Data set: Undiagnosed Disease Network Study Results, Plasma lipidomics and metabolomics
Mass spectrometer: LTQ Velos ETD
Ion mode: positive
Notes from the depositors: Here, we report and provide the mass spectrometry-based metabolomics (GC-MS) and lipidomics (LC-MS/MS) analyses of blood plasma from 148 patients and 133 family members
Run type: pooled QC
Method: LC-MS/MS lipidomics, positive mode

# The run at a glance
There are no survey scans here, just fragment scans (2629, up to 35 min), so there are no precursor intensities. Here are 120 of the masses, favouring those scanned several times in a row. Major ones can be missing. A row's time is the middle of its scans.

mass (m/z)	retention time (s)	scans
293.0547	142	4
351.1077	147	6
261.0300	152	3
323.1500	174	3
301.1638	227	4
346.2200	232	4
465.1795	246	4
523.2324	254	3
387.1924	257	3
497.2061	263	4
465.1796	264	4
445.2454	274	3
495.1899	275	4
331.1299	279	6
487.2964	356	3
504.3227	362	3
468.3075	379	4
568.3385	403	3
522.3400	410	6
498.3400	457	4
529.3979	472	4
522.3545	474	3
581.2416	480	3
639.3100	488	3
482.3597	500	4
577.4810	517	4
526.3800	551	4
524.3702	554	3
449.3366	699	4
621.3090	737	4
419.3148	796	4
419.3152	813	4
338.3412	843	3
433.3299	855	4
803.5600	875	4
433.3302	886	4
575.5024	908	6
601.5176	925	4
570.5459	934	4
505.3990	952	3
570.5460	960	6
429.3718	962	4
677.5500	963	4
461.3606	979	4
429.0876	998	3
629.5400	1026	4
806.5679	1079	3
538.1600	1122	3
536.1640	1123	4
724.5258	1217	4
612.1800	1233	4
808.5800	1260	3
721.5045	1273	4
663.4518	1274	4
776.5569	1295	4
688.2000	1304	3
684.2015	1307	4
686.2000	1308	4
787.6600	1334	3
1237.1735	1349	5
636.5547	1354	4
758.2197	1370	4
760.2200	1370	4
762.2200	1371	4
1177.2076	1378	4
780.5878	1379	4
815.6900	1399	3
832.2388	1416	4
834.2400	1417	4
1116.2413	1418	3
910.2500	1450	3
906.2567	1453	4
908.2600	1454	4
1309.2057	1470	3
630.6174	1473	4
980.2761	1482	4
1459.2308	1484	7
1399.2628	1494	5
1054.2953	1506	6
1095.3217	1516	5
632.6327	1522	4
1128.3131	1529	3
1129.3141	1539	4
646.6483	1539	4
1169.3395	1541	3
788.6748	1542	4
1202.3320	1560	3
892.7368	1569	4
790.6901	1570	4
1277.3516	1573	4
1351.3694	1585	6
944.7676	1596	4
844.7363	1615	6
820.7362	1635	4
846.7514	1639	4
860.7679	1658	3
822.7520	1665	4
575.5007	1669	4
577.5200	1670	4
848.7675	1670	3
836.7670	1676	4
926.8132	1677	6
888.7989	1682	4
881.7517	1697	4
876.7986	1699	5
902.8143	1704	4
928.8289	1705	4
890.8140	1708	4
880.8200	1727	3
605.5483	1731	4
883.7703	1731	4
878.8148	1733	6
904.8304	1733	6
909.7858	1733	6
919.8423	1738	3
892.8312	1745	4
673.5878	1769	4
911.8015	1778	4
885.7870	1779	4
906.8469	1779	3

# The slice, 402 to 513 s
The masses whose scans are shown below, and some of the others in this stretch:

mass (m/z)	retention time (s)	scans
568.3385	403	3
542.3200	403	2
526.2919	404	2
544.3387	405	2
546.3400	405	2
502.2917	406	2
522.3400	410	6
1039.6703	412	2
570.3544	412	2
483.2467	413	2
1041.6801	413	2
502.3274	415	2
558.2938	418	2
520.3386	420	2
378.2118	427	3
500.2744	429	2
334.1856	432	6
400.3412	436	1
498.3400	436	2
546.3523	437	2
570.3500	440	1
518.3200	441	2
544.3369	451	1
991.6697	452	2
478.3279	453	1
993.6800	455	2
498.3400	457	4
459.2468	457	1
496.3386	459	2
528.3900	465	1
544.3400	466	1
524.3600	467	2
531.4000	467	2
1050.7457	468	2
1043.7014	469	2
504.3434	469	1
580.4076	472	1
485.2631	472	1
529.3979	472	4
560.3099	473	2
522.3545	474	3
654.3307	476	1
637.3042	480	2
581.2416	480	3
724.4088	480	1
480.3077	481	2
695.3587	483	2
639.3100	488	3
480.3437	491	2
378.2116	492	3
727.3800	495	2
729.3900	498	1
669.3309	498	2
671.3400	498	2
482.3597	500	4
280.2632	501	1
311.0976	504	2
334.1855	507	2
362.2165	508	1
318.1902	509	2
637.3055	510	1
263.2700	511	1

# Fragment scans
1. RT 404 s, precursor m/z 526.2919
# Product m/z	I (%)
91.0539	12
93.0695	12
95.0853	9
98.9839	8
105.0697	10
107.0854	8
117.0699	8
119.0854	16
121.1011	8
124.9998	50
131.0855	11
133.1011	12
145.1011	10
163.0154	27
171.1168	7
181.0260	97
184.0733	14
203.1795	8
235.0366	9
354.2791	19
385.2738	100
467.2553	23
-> Composition C27H45NO7P+; not identified further. Likely class: Glycerophospholipids.
Peak formulas, by exact mass: 91.0539: C7H7+; 93.0695: C7H9+; 95.0853: C7H11+; 98.9839: H4O4P+; 105.0697: C8H9+; 107.0854: C8H11+; 117.0699: C9H9+; 119.0854: C9H11+; 121.1011: C9H13+; 124.9998: C2H6O4P+; 131.0855: C10H11+; 133.1011: C10H13+; 145.1011: C11H13+; 163.0154: C5H8O4P+; 171.1168: C13H15+; 181.0260: C5H10O5P+; 184.0733: C5H15NO4P+; 203.1795: C15H23+; 235.0366: C8H12O6P+; 354.2791: C24H36NO+; 385.2738: C25H37O3+; 467.2553: C25H40O6P+ (loss of C2H5NO)

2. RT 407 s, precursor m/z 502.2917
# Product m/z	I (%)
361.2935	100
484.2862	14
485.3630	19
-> Best ion formula, uncertain: C25H45NO7P+.

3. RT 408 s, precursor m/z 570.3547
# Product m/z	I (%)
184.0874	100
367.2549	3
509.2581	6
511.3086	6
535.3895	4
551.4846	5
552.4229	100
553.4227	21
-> Best ion formula, uncertain: C30H53NO7P+. A better scan would help confirm this. Much of the strong signal is not assigned to this ion.

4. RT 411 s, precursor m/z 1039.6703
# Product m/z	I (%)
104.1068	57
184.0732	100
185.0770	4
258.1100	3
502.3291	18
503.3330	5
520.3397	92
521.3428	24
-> Best ion formula, uncertain: C52H101N2O14P2+. Likely class: Glycerophospholipids.
Peak formulas, by exact mass: 104.1068: C5H14NO+; 184.0732: C5H15NO4P+

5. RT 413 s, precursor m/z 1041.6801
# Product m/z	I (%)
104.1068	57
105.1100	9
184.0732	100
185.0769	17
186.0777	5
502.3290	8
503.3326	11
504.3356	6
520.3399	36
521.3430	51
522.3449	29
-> Best ion formula, uncertain: C52H101N2O14P2+. The selected precursor is its M+2 isotope peak.

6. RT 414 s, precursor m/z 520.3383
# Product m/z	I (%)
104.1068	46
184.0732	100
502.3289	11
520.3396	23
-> Level 3: LPC 18:2 | C26H50NO7P | [M+H]+.
Peak formulas, by exact mass: 104.1068: C5H14NO+; 184.0732: C5H15NO4P+; 502.3289: C26H49NO6P+ (loss of H2O); 520.3396: C26H51NO7P+ precursor

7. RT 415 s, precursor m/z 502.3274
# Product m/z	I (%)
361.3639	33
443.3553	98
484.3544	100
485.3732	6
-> Best ion formula, uncertain: C26H49NO6P+. A better scan would help confirm this.

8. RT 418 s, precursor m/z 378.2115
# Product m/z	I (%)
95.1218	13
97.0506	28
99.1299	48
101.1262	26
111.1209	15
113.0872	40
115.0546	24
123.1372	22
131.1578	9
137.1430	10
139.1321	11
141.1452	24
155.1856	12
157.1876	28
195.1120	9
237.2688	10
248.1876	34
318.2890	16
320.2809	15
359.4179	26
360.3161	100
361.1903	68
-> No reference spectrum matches. Formula: undetermined. By mass alone: 115.0546 C9H7+, 97.0506 C3H5N4+.

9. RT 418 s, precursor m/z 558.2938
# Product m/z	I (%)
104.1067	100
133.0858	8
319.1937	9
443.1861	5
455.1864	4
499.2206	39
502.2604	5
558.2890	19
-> Elutes with scan 6, and together they fit one molecule, C26H50NO7P, as [M+H]+ there and [M+K]+ here. A weak lead: LPC 18:2, C26H50NO7P, [M+K]+. Another ion of the same compound would help confirm this.
Peak formulas, by exact mass: 104.1067: C5H14NO+; 499.2206: C23H41KO7P+ (loss of C3H9N); 558.2890: C26H50KNO7P+ precursor

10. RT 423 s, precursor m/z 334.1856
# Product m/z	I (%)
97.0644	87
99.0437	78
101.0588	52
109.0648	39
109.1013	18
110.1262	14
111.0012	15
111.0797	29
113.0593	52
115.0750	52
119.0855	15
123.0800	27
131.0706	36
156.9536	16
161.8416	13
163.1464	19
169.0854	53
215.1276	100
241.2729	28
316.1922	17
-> Likely formula C15H24O7 ([M+NH4]+, ion C15H28NO7+). A better scan would help confirm this.
Peak formulas, by exact mass: 97.0644: C6H9O+; 99.0437: C5H7O2+; 101.0588: C5H9O2+; 109.0648: C7H9O+; 109.1013: C8H13+; 111.0797: C7H11O+; 113.0593: C6H9O2+; 115.0750: C6H11O2+; 119.0855: C9H11+; 123.0800: C8H11O+; 131.0706: C6H11O3+; 169.0854: C9H13O3+; 215.1276: C11H19O4+

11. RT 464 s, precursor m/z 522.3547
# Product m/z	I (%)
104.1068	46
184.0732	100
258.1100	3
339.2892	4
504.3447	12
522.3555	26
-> Fragments are those of a lysophosphatidylcholine. Mass fits LPC 18:1, C26H52NO7P, as [M+H]+.
Peak formulas, by exact mass: 104.1068: C5H14NO+; 184.0732: C5H15NO4P+; 504.3447: C26H51NO6P+ (loss of H2O); 522.3555: C26H53NO7P+ precursor

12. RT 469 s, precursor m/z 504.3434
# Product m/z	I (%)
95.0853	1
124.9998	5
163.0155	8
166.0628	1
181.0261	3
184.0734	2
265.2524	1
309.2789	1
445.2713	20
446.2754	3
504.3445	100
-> Lipid LPC O-18:3 (C26H50NO6P, [M+H]+); chains and positions are not fixed.
Peak formulas, by exact mass: 124.9998: C2H6O4P+; 163.0155: C5H8O4P+; 181.0261: C5H10O5P+; 184.0734: C5H15NO4P+; 265.2524: C18H33O+; 309.2789: C20H37O2+; 445.2713: C23H42O6P+ (loss of C3H9N); 504.3445: C26H51NO6P+ precursor

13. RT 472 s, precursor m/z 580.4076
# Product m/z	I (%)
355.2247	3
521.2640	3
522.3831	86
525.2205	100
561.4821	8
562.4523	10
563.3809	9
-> Best ion formula, uncertain: C28H59N3O7P+. A better scan would help confirm this.

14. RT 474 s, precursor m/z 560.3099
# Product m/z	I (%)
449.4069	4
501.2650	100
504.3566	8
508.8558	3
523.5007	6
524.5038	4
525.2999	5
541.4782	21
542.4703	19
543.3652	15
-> Comes out with scan 11, and together they fit one molecule, C26H52NO7P, as [M+H]+ there and [M+K]+ here. That would make the ion C26H52KNO7P+.

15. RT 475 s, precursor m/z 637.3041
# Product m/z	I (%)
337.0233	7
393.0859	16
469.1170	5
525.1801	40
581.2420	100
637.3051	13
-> Best ion formula, uncertain: C33H51O8P2+. Another ion of the same compound would help confirm this.
Peak formulas, by exact mass: 337.0233: C11H15O8P2+; 393.0859: C15H23O8P2+; 469.1170: C21H27O8P2+; 525.1801: C25H35O8P2+; 581.2420: C29H43O8P2+ (loss of C4H8); 637.3051: C33H51O8P2+ precursor

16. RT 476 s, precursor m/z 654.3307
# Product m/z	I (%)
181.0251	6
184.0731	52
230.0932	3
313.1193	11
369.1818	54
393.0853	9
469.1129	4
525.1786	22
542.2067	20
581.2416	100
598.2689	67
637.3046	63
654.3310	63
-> Best ion formula, uncertain: C33H54NO8P2+. A better scan would help confirm this.
Peak formulas, by exact mass: 181.0251: C5H10O5P+; 184.0731: C5H15NO4P+; 313.1193: C15H22O5P+; 369.1818: C19H30O5P+; 393.0853: C15H23O8P2+; 525.1786: C25H35O8P2+; 542.2067: C25H38NO8P2+; 581.2416: C29H43O8P2+ (loss of C4H11N); 598.2689: C29H46NO8P2+ (loss of C4H8); 637.3046: C33H51O8P2+ (loss of NH3); 654.3310: C33H54NO8P2+ precursor

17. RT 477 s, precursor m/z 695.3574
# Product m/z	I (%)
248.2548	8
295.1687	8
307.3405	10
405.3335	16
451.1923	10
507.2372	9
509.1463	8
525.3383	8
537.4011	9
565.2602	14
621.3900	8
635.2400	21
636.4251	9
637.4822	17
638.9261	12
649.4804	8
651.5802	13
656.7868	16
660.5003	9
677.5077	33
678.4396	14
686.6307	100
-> Best ion formula, uncertain: C35H57N2O8P2+. Another ion of the same compound would help confirm this.

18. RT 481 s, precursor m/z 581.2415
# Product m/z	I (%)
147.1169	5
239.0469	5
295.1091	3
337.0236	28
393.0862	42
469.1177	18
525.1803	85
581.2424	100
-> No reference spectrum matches. Ranked ion formulas (unconfirmed): C29H43O8P2+ 0.19. Losses from the precursor: C4H8 to 525.1803. By mass alone: 147.1169 C11H15+.

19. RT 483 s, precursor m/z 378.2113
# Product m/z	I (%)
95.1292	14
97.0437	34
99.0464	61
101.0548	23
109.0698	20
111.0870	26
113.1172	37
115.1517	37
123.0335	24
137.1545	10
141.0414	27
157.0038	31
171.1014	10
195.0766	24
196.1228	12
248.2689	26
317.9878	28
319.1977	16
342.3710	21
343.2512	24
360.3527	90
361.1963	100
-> Best ion formula, uncertain: C17H32NO8+. A better scan would help confirm this. Much of the strong signal is not assigned to this ion.

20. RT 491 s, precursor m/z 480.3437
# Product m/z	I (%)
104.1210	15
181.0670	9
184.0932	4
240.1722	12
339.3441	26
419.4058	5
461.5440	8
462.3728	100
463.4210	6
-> Best ion formula, uncertain: C24H51NO6P+. A better scan would help confirm this.

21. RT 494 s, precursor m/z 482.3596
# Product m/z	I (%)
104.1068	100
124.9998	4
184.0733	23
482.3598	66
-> Probably LPC O-16:0, C24H52NO6P, as [M+H]+.
Peak formulas, by exact mass: 104.1068: C5H14NO+; 124.9998: C2H6O4P+; 184.0733: C5H15NO4P+; 482.3598: C24H53NO6P+ precursor

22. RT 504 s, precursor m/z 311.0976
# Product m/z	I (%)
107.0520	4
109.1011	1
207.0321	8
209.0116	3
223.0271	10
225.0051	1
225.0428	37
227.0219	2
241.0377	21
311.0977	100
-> Likely siloxane background ion.

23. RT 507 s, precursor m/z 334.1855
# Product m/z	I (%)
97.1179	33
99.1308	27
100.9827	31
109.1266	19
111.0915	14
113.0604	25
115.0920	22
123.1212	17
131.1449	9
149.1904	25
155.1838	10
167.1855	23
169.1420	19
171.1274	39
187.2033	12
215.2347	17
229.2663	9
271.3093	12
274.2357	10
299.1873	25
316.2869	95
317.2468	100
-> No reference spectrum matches. Formula: undetermined. By mass alone: 113.0604 C6H9O2+, 111.0915 C6H11N2+.

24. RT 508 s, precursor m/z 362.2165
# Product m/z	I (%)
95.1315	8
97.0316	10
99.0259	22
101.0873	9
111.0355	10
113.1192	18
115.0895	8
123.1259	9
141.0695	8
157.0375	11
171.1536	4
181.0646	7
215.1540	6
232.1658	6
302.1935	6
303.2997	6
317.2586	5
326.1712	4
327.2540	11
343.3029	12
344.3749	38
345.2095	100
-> Composition C17H32NO7+; not identified further. A better scan would help confirm this.

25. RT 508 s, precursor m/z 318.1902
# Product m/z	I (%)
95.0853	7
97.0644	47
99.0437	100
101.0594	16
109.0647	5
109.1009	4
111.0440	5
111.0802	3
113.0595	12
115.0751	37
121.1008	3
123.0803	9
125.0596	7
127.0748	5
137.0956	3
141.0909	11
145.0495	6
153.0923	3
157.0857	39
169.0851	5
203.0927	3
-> Likely formula C15H24O6 ([M+NH4]+, ion C15H28NO6+).
Peak formulas, by exact mass: 95.0853: C7H11+; 97.0644: C6H9O+; 99.0437: C5H7O2+; 101.0594: C5H9O2+; 109.0647: C7H9O+; 109.1009: C8H13+; 111.0440: C6H7O2+; 113.0595: C6H9O2+; 115.0751: C6H11O2+; 123.0803: C8H11O+; 125.0596: C7H9O2+; 127.0748: C7H11O2+; 141.0909: C8H13O2+; 145.0495: C6H9O4+; 157.0857: C8H13O3+; 169.0851: C9H13O3+
Possible structures for C15H24O6 [M+NH4]+ (probability): CC=COC1C(C2COC(C)(C)O2)OC2OC(C)(C)OC21: 11%; other: 89%

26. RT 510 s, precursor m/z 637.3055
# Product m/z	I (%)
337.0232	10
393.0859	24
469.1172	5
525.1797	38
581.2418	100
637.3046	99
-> [M+H]+ of C33H50O8P2; best candidate, uncertain: CC(C)(C)c1ccc(OP2(=O)OCC3(CO2)COP(=O)(Oc2ccc(C(C)(C)C)cc2C(C)(C)C)OC3)c(C(C)(C)C)c1. A better scan would help confirm this.
Peak formulas, by exact mass: 337.0232: C11H15O8P2+; 393.0859: C15H23O8P2+; 469.1172: C21H27O8P2+; 525.1797: C25H35O8P2+; 581.2418: C29H43O8P2+ (loss of C4H8); 637.3046: C33H51O8P2+ precursor
Possible structures for C33H50O8P2 [M+H]+ (probability): CC(C)(C)c1ccc(OP2(=O)OCC3(CO2)COP(=O)(Oc2ccc(C(C)(C)C)cc2C(C)(C)C)OC3)c(C(C)(C)C)c1: 57%; other: 43%

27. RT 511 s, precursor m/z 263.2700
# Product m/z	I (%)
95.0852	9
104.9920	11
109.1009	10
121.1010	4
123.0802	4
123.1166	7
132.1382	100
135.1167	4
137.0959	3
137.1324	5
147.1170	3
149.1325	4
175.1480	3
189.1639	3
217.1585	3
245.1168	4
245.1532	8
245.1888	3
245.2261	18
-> Best ion formula, uncertain: C14H35N2O2+.
Peak formulas, by exact mass: 95.0852: C7H11+; 109.1009: C8H13+; 121.1010: C9H13+; 123.1166: C9H15+; 132.1382: C7H18NO+; 137.1324: C10H17+

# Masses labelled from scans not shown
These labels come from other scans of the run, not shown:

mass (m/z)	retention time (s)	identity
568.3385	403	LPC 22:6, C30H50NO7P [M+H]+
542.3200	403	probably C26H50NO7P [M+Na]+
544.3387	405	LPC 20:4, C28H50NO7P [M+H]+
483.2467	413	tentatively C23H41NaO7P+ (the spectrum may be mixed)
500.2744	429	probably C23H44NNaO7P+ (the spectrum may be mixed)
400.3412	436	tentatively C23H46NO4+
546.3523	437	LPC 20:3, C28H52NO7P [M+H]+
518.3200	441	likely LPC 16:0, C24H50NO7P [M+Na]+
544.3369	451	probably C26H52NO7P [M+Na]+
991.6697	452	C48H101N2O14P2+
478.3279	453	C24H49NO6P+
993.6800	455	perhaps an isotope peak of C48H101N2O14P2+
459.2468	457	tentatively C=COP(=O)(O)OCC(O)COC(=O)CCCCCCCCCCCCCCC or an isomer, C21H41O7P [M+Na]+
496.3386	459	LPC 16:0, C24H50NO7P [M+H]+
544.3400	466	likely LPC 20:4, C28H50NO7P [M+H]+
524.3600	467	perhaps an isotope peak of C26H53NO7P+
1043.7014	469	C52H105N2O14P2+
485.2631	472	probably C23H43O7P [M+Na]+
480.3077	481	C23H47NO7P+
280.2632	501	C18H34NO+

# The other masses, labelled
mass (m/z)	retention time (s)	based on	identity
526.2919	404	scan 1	C27H45NO7P+
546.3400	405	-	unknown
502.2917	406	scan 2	tentatively C25H45NO7P+
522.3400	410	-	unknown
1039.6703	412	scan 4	tentatively C52H101N2O14P2+
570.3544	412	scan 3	tentatively C30H53NO7P+ (the spectrum may be mixed)
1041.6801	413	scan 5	perhaps an isotope peak of C52H101N2O14P2+
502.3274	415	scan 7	tentatively C26H49NO6P+
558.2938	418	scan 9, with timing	probably [M+K]+ of the molecule that gives 520.3386 (LPC 18:2)
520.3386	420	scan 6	LPC 18:2, C26H50NO7P [M+H]+
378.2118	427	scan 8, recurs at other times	unknown (perhaps background, or a peak's tail)
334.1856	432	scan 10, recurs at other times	probably C15H24O7 [M+NH4]+ (perhaps background, or a peak's tail)
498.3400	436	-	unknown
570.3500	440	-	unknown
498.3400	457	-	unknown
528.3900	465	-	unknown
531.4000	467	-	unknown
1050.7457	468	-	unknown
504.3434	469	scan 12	LPC O-18:3, C26H50NO6P [M+H]+
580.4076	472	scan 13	tentatively C28H59N3O7P+
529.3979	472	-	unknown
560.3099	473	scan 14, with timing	probably [M+K]+ of the molecule that gives 522.3545 (LPC 18:1)
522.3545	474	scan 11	LPC 18:1, C26H52NO7P [M+H]+
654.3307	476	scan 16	tentatively C33H54NO8P2+
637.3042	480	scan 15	tentatively C33H51O8P2+
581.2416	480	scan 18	unknown
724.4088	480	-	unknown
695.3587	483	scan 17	tentatively C35H57N2O8P2+
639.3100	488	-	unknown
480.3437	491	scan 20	tentatively C24H51NO6P+
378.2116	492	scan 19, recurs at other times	tentatively C17H32NO8+ (the spectrum may be mixed) (perhaps background, or a peak's tail)
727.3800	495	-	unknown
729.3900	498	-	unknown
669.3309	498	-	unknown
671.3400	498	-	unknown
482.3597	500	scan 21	likely LPC O-16:0, C24H52NO6P [M+H]+
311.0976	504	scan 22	probably a siloxane background ion
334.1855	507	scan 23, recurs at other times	unknown (perhaps background, or a peak's tail)
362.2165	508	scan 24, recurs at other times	probably C17H32NO7+ (perhaps background, or a peak's tail)
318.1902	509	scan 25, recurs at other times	probably C15H24O6 [M+NH4]+ (perhaps background, or a peak's tail)
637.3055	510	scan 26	tentatively CC(C)(C)c1ccc(OP2(=O)OCC3(CO2)COP(=O)(Oc2ccc(C(C)(C)C)cc2C(C)(C)C)OC3)c(C(C)(C)C)c1, C33H50O8P2 [M+H]+, usually a lab contaminant
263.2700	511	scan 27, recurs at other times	tentatively C14H35N2O2+ (perhaps background, or a peak's tail)

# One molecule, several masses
- At 420 s, 2 masses probably come from one molecule, LPC 18:2 (C26H50NO7P): 520.3386 [M+H]+ and 558.2938 [M+K]+.
- At 474 s, 2 masses probably come from one molecule, LPC 18:1 (C26H52NO7P): 522.3545 [M+H]+ and 560.3099 [M+K]+.